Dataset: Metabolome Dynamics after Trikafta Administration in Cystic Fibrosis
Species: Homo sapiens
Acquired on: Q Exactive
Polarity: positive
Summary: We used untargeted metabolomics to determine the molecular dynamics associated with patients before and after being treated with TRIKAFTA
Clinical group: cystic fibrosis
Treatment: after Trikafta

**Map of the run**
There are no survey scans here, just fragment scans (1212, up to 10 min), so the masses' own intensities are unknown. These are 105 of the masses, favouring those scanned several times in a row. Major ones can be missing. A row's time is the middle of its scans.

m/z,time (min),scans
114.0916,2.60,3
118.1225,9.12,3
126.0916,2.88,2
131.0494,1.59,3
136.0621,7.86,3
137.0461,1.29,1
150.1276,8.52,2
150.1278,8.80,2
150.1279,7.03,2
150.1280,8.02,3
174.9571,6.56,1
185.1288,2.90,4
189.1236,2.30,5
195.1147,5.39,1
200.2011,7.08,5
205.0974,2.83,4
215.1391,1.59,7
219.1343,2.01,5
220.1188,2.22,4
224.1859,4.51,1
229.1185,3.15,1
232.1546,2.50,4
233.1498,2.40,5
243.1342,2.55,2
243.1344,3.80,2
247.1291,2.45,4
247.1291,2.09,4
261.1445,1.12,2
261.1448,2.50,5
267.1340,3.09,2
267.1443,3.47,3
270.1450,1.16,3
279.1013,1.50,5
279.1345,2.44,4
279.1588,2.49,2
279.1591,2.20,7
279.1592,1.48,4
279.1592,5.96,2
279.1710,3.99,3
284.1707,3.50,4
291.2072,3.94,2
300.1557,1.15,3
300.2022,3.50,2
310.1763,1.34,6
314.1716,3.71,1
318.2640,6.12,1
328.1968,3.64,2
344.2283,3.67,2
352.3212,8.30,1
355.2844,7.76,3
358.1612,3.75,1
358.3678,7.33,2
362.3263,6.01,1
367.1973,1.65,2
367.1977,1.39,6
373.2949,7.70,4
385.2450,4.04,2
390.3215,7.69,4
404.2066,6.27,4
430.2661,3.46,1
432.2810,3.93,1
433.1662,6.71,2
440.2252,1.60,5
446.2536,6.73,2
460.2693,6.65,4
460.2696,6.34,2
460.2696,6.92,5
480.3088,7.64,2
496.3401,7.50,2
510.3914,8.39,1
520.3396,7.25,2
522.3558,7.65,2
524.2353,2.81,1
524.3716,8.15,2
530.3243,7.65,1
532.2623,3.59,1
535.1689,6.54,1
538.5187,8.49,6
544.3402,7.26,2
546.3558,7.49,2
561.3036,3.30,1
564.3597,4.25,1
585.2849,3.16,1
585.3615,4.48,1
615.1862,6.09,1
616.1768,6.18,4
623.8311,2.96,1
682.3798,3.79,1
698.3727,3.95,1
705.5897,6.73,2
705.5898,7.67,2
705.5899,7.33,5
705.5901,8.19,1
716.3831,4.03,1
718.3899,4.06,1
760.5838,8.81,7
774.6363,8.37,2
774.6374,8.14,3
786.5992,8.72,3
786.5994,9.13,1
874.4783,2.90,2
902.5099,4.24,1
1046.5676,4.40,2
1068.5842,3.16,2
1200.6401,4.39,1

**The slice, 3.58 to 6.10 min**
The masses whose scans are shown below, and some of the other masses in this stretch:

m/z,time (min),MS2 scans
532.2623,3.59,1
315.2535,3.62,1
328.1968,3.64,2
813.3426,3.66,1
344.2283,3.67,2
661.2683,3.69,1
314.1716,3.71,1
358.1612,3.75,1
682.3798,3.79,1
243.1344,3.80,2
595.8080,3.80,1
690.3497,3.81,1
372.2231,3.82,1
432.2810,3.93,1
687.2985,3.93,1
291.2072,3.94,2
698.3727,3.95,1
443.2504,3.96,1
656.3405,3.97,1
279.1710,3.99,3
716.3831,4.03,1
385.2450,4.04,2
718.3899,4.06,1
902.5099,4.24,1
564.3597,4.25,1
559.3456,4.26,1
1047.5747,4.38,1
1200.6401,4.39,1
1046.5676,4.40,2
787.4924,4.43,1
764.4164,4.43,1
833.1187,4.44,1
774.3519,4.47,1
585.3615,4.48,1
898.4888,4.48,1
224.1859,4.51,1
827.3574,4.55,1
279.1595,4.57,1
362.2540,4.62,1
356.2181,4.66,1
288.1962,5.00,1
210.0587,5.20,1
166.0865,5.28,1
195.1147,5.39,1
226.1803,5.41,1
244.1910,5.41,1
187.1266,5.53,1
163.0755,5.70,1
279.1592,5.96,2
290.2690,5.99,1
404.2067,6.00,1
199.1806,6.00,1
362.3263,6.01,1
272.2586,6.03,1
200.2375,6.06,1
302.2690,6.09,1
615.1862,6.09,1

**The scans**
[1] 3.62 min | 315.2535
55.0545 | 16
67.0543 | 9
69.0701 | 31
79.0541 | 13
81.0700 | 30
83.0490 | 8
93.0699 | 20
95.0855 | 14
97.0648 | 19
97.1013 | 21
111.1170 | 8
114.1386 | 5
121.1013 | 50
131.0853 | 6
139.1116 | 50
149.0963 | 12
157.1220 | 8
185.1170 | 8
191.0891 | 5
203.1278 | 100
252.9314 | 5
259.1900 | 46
Dibutyl sebacate, C18H34O4, [M+H]+, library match (level 2). SMILES C(CCCCC(=O)OCCCC)CCCC(=O)OCCCC Stereochemistry is not determined.
Annotated peaks: 259.1900 C14H27O4+ (*OC(=O)CCCCCCCCC(=O)OCCCC) | 203.1278 C10H19O4+ (loss of C8H16) | 185.1170 C10H17O3+ (loss of C8H18O) | 157.1220 C9H17O2+ (*CCCCC(=O)OCCCC) | 149.0963 C10H13O+ | 139.1116 C9H15O+ (loss of C9H20O3) | 131.0853 C10H11+ | 121.1013 C9H13+ | 111.1170 C8H15+ | 97.1013 C7H13+ | 97.0648 C6H9O+ | 95.0855 C7H11+ | 93.0699 C7H9+ | 83.0490 C5H7O+ | 81.0700 C6H9+ | 79.0541 C6H7+ | 69.0701 C5H9+ | 67.0543 C5H7+ | 55.0545 C4H7+

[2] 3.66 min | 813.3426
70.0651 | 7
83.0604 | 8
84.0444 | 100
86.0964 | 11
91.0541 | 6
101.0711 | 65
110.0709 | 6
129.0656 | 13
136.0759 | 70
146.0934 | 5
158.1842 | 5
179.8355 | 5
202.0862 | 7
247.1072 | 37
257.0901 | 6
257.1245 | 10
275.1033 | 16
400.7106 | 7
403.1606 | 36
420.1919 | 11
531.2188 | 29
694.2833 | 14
By mass alone: 136.0759 C8H10NO+, 129.0656 C5H9N2O2+, 110.0709 C5H8N3+, 101.0711 C4H9N2O+, 91.0541 C7H7+, 86.0964 C5H12N+, 84.0444 C4H6NO+, 83.0604 C4H7N2+, 70.0651 C4H8N+.

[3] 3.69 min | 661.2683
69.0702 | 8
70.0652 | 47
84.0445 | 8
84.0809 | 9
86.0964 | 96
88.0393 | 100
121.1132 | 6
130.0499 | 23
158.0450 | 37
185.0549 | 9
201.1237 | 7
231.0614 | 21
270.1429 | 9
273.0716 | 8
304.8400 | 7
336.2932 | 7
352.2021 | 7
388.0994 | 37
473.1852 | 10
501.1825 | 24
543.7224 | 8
Likely formula C26H40N6O14 ([M+H]+, ion C26H41N6O14+). Confidence 0.90. Class: Carboxylic acids and derivatives.
Annotated peaks: 501.1825 C20H29N4O11+ (loss of C6H12N2O3) | 388.0994 C14H18N3O10+ | 352.2021 C21H26N3O2+ | 273.0716 C10H13N2O7+ | 231.0614 C8H11N2O6+ | 201.1237 C9H17N2O3+ | 185.0549 C7H9N2O4+ | 158.0450 C6H8NO4+ | 130.0499 C5H8NO3+ | 88.0393 C3H6NO2+ | 86.0964 C5H12N+ | 84.0809 C5H10N+ | 84.0445 C4H6NO+ | 70.0652 C4H8N+ | 69.0702 C5H9+
Candidates for C26H40N6O14 [M+H]+, with the chance of each: CCC(C)C(NC(=O)C(CC(=O)O)NC(=O)C(CC(=O)O)NC(=O)C(CC(=O)O)NC(C)=O)C(=O)NC(C)C(=O)NC(C)C(=O)O (in silico), p=0.20 | something else, p=0.80

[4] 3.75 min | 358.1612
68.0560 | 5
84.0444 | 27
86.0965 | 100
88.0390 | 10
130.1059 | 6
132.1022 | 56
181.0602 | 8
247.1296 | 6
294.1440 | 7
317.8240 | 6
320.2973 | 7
Likely formula C15H23N3O7 ([M+H]+, ion C15H24N3O7+). Confidence 0.89.
Annotated peaks: 294.1440 C14H20N3O4+ (loss of CH2O2 + H2O) | 247.1296 C10H19N2O5+ (loss of C5H5NO2) | 181.0602 C8H9N2O3+ (loss of C7H15NO4) | 132.1022 C6H14NO2+ | 88.0390 C3H6NO2+ | 86.0965 C5H12N+ | 84.0444 C4H6NO+
Candidates for C15H23N3O7 [M+H]+, with the chance of each: CCC(C)C(NC(=O)C(CC(=O)O)NC(=O)C1CCC(=O)N1)C(=O)O (in silico), p=0.14 | something else, p=0.86

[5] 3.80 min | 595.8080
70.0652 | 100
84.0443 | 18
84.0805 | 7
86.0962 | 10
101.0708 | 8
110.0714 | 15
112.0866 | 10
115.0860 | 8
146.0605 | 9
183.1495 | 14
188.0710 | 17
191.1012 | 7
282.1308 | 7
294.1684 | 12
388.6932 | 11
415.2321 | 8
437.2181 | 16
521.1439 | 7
By mass alone: 112.0866 C5H10N3+, 110.0714 C5H8N3+, 101.0708 C4H9N2O+, 86.0962 C5H12N+, 84.0805 C5H10N+, 84.0443 C4H6NO+, 70.0652 C4H8N+.

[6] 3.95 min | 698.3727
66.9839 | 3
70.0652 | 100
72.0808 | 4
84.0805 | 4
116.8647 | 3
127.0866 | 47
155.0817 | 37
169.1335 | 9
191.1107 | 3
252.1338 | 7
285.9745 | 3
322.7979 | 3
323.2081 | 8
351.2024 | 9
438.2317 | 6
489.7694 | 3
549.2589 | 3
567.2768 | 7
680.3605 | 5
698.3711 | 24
Likely formula C31H51N7O11 ([M+H]+, ion C31H52N7O11+). Confidence 0.89. Class: Polypeptides.
Annotated peaks: 698.3711 precursor | 680.3605 C31H50N7O10+ (loss of H2O) | 567.2768 C25H39N6O9+ (loss of C6H13NO2) | 438.2317 C15H32N7O8+ | 323.2081 C16H27N4O3+ | 252.1338 C12H18N3O3+ | 169.1335 C9H17N2O+ | 155.0817 C7H11N2O2+ | 127.0866 C6H11N2O+ | 84.0805 C5H10N+ | 70.0652 C4H8N+
Candidates for C31H51N7O11 [M+H]+, with the chance of each: CCC(C)C(NC(=O)C(CCC(=O)O)NC(=O)C(CO)NC(=O)C(NC(=O)C1CCCN1C(=O)C1CCCN1C(=O)CN)C(C)C)C(=O)O (in silico), p=0.07 | CC(C)CC(NC(=O)C(CCC(=O)O)NC(=O)C(CO)NC(=O)C(NC(=O)C1CCCN1C(=O)C1CCCN1C(=O)CN)C(C)C)C(=O)O (in silico), p=0.06 | something else, p=0.87

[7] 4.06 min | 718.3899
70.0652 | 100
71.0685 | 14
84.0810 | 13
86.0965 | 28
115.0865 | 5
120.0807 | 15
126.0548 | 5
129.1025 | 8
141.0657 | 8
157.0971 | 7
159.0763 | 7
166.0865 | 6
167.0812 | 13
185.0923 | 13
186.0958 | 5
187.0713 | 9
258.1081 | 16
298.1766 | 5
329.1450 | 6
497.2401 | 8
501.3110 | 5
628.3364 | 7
Likely formula C31H53N7O12 ([M+H]+, ion C31H54N7O12+). The selected precursor is its M+2 isotope peak. Confidence 0.73.

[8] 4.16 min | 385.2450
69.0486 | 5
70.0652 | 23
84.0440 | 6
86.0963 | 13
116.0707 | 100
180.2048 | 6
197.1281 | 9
Likely formula C18H32N4O5 ([M+H]+, ion C18H33N4O5+). Confidence 0.88.
Annotated peaks: 197.1281 C10H17N2O2+ (loss of C8H16N2O3) | 116.0707 C5H10NO2+ | 86.0963 C5H12N+ | 84.0440 C4H6NO+ | 70.0652 C4H8N+

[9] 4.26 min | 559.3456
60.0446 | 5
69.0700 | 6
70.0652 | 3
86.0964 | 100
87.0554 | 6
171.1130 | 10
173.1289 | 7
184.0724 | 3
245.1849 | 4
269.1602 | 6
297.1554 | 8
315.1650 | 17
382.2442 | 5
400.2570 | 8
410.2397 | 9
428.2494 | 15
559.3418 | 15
Likely formula C25H46N6O8 ([M+H]+, ion C25H47N6O8+). Confidence 0.86.
Annotated peaks: 559.3418 precursor | 428.2494 C19H34N5O6+ (loss of C6H13NO2) | 410.2397 C19H32N5O5+ (loss of C6H15NO3) | 173.1289 C8H17N2O2+ | 171.1130 C8H15N2O2+ | 87.0554 C3H7N2O+ | 86.0964 C5H12N+ | 69.0700 C5H9+ | 60.0446 C2H6NO+

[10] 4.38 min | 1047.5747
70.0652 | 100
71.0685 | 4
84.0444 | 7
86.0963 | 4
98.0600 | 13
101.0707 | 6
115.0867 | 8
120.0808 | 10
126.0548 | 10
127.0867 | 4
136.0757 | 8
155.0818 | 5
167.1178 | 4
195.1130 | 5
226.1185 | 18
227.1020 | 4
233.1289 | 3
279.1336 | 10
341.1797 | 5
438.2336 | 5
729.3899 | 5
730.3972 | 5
By mass alone: 155.0818 C7H11N2O2+, 136.0757 C8H10NO+, 126.0548 C6H8NO2+, 120.0808 C8H10N+, 115.0867 C5H11N2O+, 101.0707 C4H9N2O+, 98.0600 C5H8NO+, 84.0444 C4H6NO+, 70.0652 C4H8N+.

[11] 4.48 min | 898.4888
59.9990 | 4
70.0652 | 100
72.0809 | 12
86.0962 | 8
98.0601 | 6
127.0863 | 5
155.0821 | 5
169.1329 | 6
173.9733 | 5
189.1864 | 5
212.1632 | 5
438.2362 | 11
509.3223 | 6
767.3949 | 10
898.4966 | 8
Likely formula C40H67N9O14 ([M+H]+, ion C40H68N9O14+). Confidence 0.88. Class: Polypeptides.
Annotated peaks: 898.4966 precursor | 169.1329 C9H17N2O+ | 155.0821 C7H11N2O2+ | 127.0863 C6H11N2O+ | 98.0601 C5H8NO+ | 86.0962 C5H12N+ | 72.0809 C4H10N+ | 70.0652 C4H8N+

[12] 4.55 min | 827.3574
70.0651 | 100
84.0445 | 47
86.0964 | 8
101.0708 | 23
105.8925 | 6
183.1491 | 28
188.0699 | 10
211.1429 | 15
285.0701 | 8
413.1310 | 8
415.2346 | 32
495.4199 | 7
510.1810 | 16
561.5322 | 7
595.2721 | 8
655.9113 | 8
Likely formula C38H50N8O13 ([M+H]+, ion C38H51N8O13+). Confidence 0.77.
Annotated peaks: 595.2721 C26H39N6O10+ | 211.1429 C9H17N5O+• | 188.0699 C11H10NO2+ | 183.1491 C10H19N2O+ | 101.0708 C4H9N2O+ | 86.0964 C5H12N+ | 84.0445 C4H6NO+ | 70.0651 C4H8N+

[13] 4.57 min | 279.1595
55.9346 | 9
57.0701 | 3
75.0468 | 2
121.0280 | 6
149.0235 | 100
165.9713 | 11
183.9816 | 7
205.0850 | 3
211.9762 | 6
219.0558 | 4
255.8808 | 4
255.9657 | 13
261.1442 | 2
Likely formula C16H22O4 ([M+H]+, ion C16H23O4+). Confidence 0.86. Class: Benzene and substituted derivatives.
Annotated peaks: 149.0235 C8H5O3+ (loss of C8H18O) | 121.0280 C7H5O2+ (loss of C9H18O2)
Candidates for C16H22O4 [M+H]+, with the chance of each: Dibutyl phthalate, CCCCOC(=O)c1ccccc1C(=O)OCCCC, p=0.34 | Diisobutyl phthalate, CC(C)COC(=O)c1ccccc1C(=O)OCC(C)C, p=0.14 | Octyl hydrogen phthalate, CCCCCCCCOC(=O)c1ccccc1C(=O)O, p=0.06 | something else, p=0.46

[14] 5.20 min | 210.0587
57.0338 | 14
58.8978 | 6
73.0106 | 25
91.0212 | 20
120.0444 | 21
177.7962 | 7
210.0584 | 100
Tentatively Aerugine, OCC1CSC(c2ccccc2O)=N1 or a related isomer (C10H11NO2S, [M+H]+). Confidence 0.52.
Annotated peaks: 210.0584 precursor | 120.0444 C7H6NO+ (loss of C3H6OS) | 91.0212 C3H7OS+ (loss of C7H5NO) | 73.0106 C3H5S+ (loss of C7H7NO2) | 57.0338 C3H5O+ (loss of C7H7NOS)
Candidates for C10H11NO2S [M+H]+, with the chance of each: Aerugine, OCC1CSC(c2ccccc2O)=N1, p=0.45 | something else, p=0.55

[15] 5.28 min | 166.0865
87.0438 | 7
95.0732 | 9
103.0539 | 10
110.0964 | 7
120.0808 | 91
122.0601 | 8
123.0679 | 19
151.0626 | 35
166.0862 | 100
Ion formula C9H12NO2+; adduct and structure open. Confidence 0.99.
Annotated peaks: 166.0862 precursor | 151.0626 C8H9NO2+• | 123.0679 C7H9NO+• | 122.0601 C7H8NO+ (loss of C2H4O) | 120.0808 C8H10N+ (loss of CH2O2) | 110.0964 C7H12N+ (loss of C2O2) | 103.0539 C8H7+ (loss of CH5NO2) | 87.0438 C4H7O2+ (loss of C5H5N)
Candidates for C9H11NO2 [M+H]+, with the chance of each: 2-(4-aminophenyl)propanoic acid, CC(C(=O)O)c1ccc(N)cc1, p=0.15 | 2,3-dimethyl-5-(methylamino)cyclohexa-2,5-diene-1,4-dione, CNC1=CC(=O)C(C)=C(C)C1=O, p=0.09 | 2-amino-3,5,6-trimethylcyclohexa-2,5-diene-1,4-dione, CC1=C(C)C(=O)C(N)=C(C)C1=O, p=0.08 | 3,5-dimethyl-2-(methylamino)cyclohexa-2,5-diene-1,4-dione, CNC1=C(C)C(=O)C(C)=CC1=O, p=0.07 | something else, p=0.61

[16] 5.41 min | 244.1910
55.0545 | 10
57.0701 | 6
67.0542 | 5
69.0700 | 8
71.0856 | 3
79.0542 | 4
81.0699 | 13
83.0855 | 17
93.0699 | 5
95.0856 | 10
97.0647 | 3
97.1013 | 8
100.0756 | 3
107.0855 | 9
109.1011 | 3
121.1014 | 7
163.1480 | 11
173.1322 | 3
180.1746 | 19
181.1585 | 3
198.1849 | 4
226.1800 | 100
Likely formula C13H25NO3 ([M+H]+, ion C13H26NO3+). Confidence 0.99. Class: Fatty Acyls.
Annotated peaks: 226.1800 C13H24NO2+ (loss of H2O) | 180.1746 C12H22N+ (loss of CH2O2 + H2O) | 163.1480 C12H19+ | 121.1014 C9H13+ | 107.0855 C8H11+ | 97.1013 C7H13+ (loss of C6H13NO3) | 95.0856 C7H11+ (loss of C6H15NO3) | 93.0699 C7H9+ | 83.0855 C6H11+ (loss of C7H15NO3) | 81.0699 C6H9+ (loss of C7H17NO3) | 79.0542 C6H7+ | 69.0700 C5H9+ (loss of C8H17NO3) | 67.0542 C5H7+ (loss of C8H19NO3) | 57.0701 C4H9+ (loss of C9H17NO3) | 55.0545 C4H7+ (loss of C9H19NO3)
Candidates for C13H25NO3 [M+H]+, with the chance of each: 13-amino-13-oxotridecanoic acid, NC(=O)CCCCCCCCCCCC(=O)O (in silico), p=0.21 | something else, p=0.79

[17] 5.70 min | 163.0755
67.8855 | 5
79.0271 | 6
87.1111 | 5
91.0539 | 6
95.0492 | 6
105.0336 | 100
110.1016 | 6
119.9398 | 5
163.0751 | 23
Likely formula C10H10O2 ([M+H]+, ion C10H11O2+). Confidence 0.98.
Annotated peaks: 163.0751 precursor | 105.0336 C7H5O+ (loss of C3H6O) | 95.0492 C6H7O+ (loss of C4H4O) | 91.0539 C7H7+ (loss of C3H4O2)

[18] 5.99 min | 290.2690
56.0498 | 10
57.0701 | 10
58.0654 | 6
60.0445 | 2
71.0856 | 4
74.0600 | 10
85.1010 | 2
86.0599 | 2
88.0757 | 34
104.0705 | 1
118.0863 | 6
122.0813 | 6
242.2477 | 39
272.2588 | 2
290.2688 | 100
Ion formula C16H36NO3+; adduct and structure open. Confidence 0.99. Class: Organonitrogen compounds.
Annotated peaks: 290.2688 precursor | 272.2588 C16H34NO2+ (loss of H2O) | 242.2477 C15H32NO+ (loss of CH4O2) | 122.0813 C4H12NO3+ (loss of C12H24) | 118.0863 C5H12NO2+ (loss of C11H24O) | 88.0757 C4H10NO+ | 86.0599 C4H8NO+ | 85.1010 C6H13+ | 74.0600 C3H8NO+ | 71.0856 C5H11+ | 60.0445 C2H6NO+ | 58.0654 C3H8N+ | 57.0701 C4H9+ | 56.0498 C3H6N+

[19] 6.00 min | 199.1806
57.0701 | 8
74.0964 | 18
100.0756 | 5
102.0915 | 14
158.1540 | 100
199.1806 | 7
Ion formula C11H23N2O+; adduct and structure open. Confidence 0.99.
Annotated peaks: 199.1806 precursor | 158.1540 C9H20NO+ (loss of C2H3N) | 102.0915 C5H12NO+ (loss of C6H11N) | 100.0756 C5H10NO+ (loss of C6H13N) | 74.0964 C4H12N+ (loss of C7H11NO) | 57.0701 C4H9+ (loss of C7H14N2O)

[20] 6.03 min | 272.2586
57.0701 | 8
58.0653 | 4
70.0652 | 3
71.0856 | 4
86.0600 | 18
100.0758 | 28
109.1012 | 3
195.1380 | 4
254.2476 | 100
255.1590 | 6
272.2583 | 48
Likely formula C16H33NO2 ([M+H]+, ion C16H34NO2+). Confidence 0.79.
Annotated peaks: 272.2583 precursor | 254.2476 C16H32NO+ (loss of H2O) | 100.0758 C5H10NO+ (loss of C11H24O) | 86.0600 C4H8NO+ (loss of C12H26O) | 58.0653 C3H8N+ | 57.0701 C4H9+
Candidates for C16H33NO2 [M+H]+, with the chance of each: CCCCCCCCCCCCN1CCOC(O)C1 (in silico), p=0.11 | something else, p=0.89

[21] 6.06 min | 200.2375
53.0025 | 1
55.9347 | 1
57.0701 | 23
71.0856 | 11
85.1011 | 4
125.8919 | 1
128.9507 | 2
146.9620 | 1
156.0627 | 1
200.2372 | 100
Ion formula C13H30N+; adduct and structure open. Confidence 1.00. Class: Organonitrogen compounds.
Annotated peaks: 200.2372 precursor | 85.1011 C6H13+ (loss of C7H17N) | 71.0856 C5H11+ (loss of C8H19N) | 57.0701 C4H9+ (loss of C9H21N)

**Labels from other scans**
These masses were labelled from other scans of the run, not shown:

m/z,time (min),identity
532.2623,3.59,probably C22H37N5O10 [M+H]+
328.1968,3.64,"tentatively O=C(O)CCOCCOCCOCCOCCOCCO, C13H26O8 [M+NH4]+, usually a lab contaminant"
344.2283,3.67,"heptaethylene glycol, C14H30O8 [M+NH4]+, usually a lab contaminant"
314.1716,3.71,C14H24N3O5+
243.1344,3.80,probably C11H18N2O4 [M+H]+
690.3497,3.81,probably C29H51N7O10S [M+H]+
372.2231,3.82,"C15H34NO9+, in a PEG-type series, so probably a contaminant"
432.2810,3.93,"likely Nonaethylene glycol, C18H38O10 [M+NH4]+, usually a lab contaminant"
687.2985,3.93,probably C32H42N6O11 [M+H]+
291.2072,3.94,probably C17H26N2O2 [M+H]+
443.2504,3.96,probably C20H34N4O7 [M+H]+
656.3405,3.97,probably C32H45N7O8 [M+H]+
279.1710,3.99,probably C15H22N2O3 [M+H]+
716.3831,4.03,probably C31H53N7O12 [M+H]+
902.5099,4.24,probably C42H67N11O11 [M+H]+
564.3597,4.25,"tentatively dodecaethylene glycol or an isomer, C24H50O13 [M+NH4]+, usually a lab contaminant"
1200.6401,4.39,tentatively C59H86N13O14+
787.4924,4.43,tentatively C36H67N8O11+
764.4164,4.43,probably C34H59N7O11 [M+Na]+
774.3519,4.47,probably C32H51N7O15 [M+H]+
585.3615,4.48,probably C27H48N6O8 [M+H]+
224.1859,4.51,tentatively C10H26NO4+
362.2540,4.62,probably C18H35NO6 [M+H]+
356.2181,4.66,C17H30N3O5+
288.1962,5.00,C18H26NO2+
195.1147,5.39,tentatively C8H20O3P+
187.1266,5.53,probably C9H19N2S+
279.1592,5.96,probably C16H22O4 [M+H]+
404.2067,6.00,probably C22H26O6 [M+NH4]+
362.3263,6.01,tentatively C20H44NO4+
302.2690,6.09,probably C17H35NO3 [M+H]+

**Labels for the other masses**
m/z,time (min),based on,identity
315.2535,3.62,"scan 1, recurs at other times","putatively Dibutyl sebacate, C18H34O4 [M+H]+, usually a lab contaminant (perhaps background, or a peak's tail)"
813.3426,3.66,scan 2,not assigned
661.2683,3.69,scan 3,probably C26H40N6O14 [M+H]+
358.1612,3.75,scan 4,probably C15H23N3O7 [M+H]+
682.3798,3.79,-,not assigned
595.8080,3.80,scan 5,not assigned
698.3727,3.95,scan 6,probably C31H51N7O11 [M+H]+
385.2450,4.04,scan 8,probably C18H32N4O5 [M+H]+
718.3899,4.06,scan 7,perhaps an isotope peak of C31H54N7O12+
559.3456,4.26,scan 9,probably C25H46N6O8 [M+H]+
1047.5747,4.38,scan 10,not assigned
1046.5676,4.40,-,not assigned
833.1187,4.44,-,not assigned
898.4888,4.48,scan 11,probably C40H67N9O14 [M+H]+
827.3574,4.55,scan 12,probably C38H50N8O13 [M+H]+
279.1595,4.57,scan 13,probably C16H22O4 [M+H]+
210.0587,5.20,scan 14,"tentatively Aerugine or an isomer, C10H11NO2S [M+H]+"
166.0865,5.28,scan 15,C9H12NO2+
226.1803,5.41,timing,probably [M+H-H2O]+ of the molecule that gives 244.1910 (C13H25NO3)
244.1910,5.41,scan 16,probably C13H25NO3 [M+H]+
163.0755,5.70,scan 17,probably C10H10O2 [M+H]+
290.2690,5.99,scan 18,C16H36NO3+
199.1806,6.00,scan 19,C11H23N2O+
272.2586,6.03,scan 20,probably C16H33NO2 [M+H]+
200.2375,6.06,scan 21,C13H30N+
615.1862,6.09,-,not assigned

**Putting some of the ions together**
- At 5.41 min, 2 masses probably come from one molecule, C13H25NO3: 244.1910 [M+H]+ and 226.1803 [M+H-H2O]+.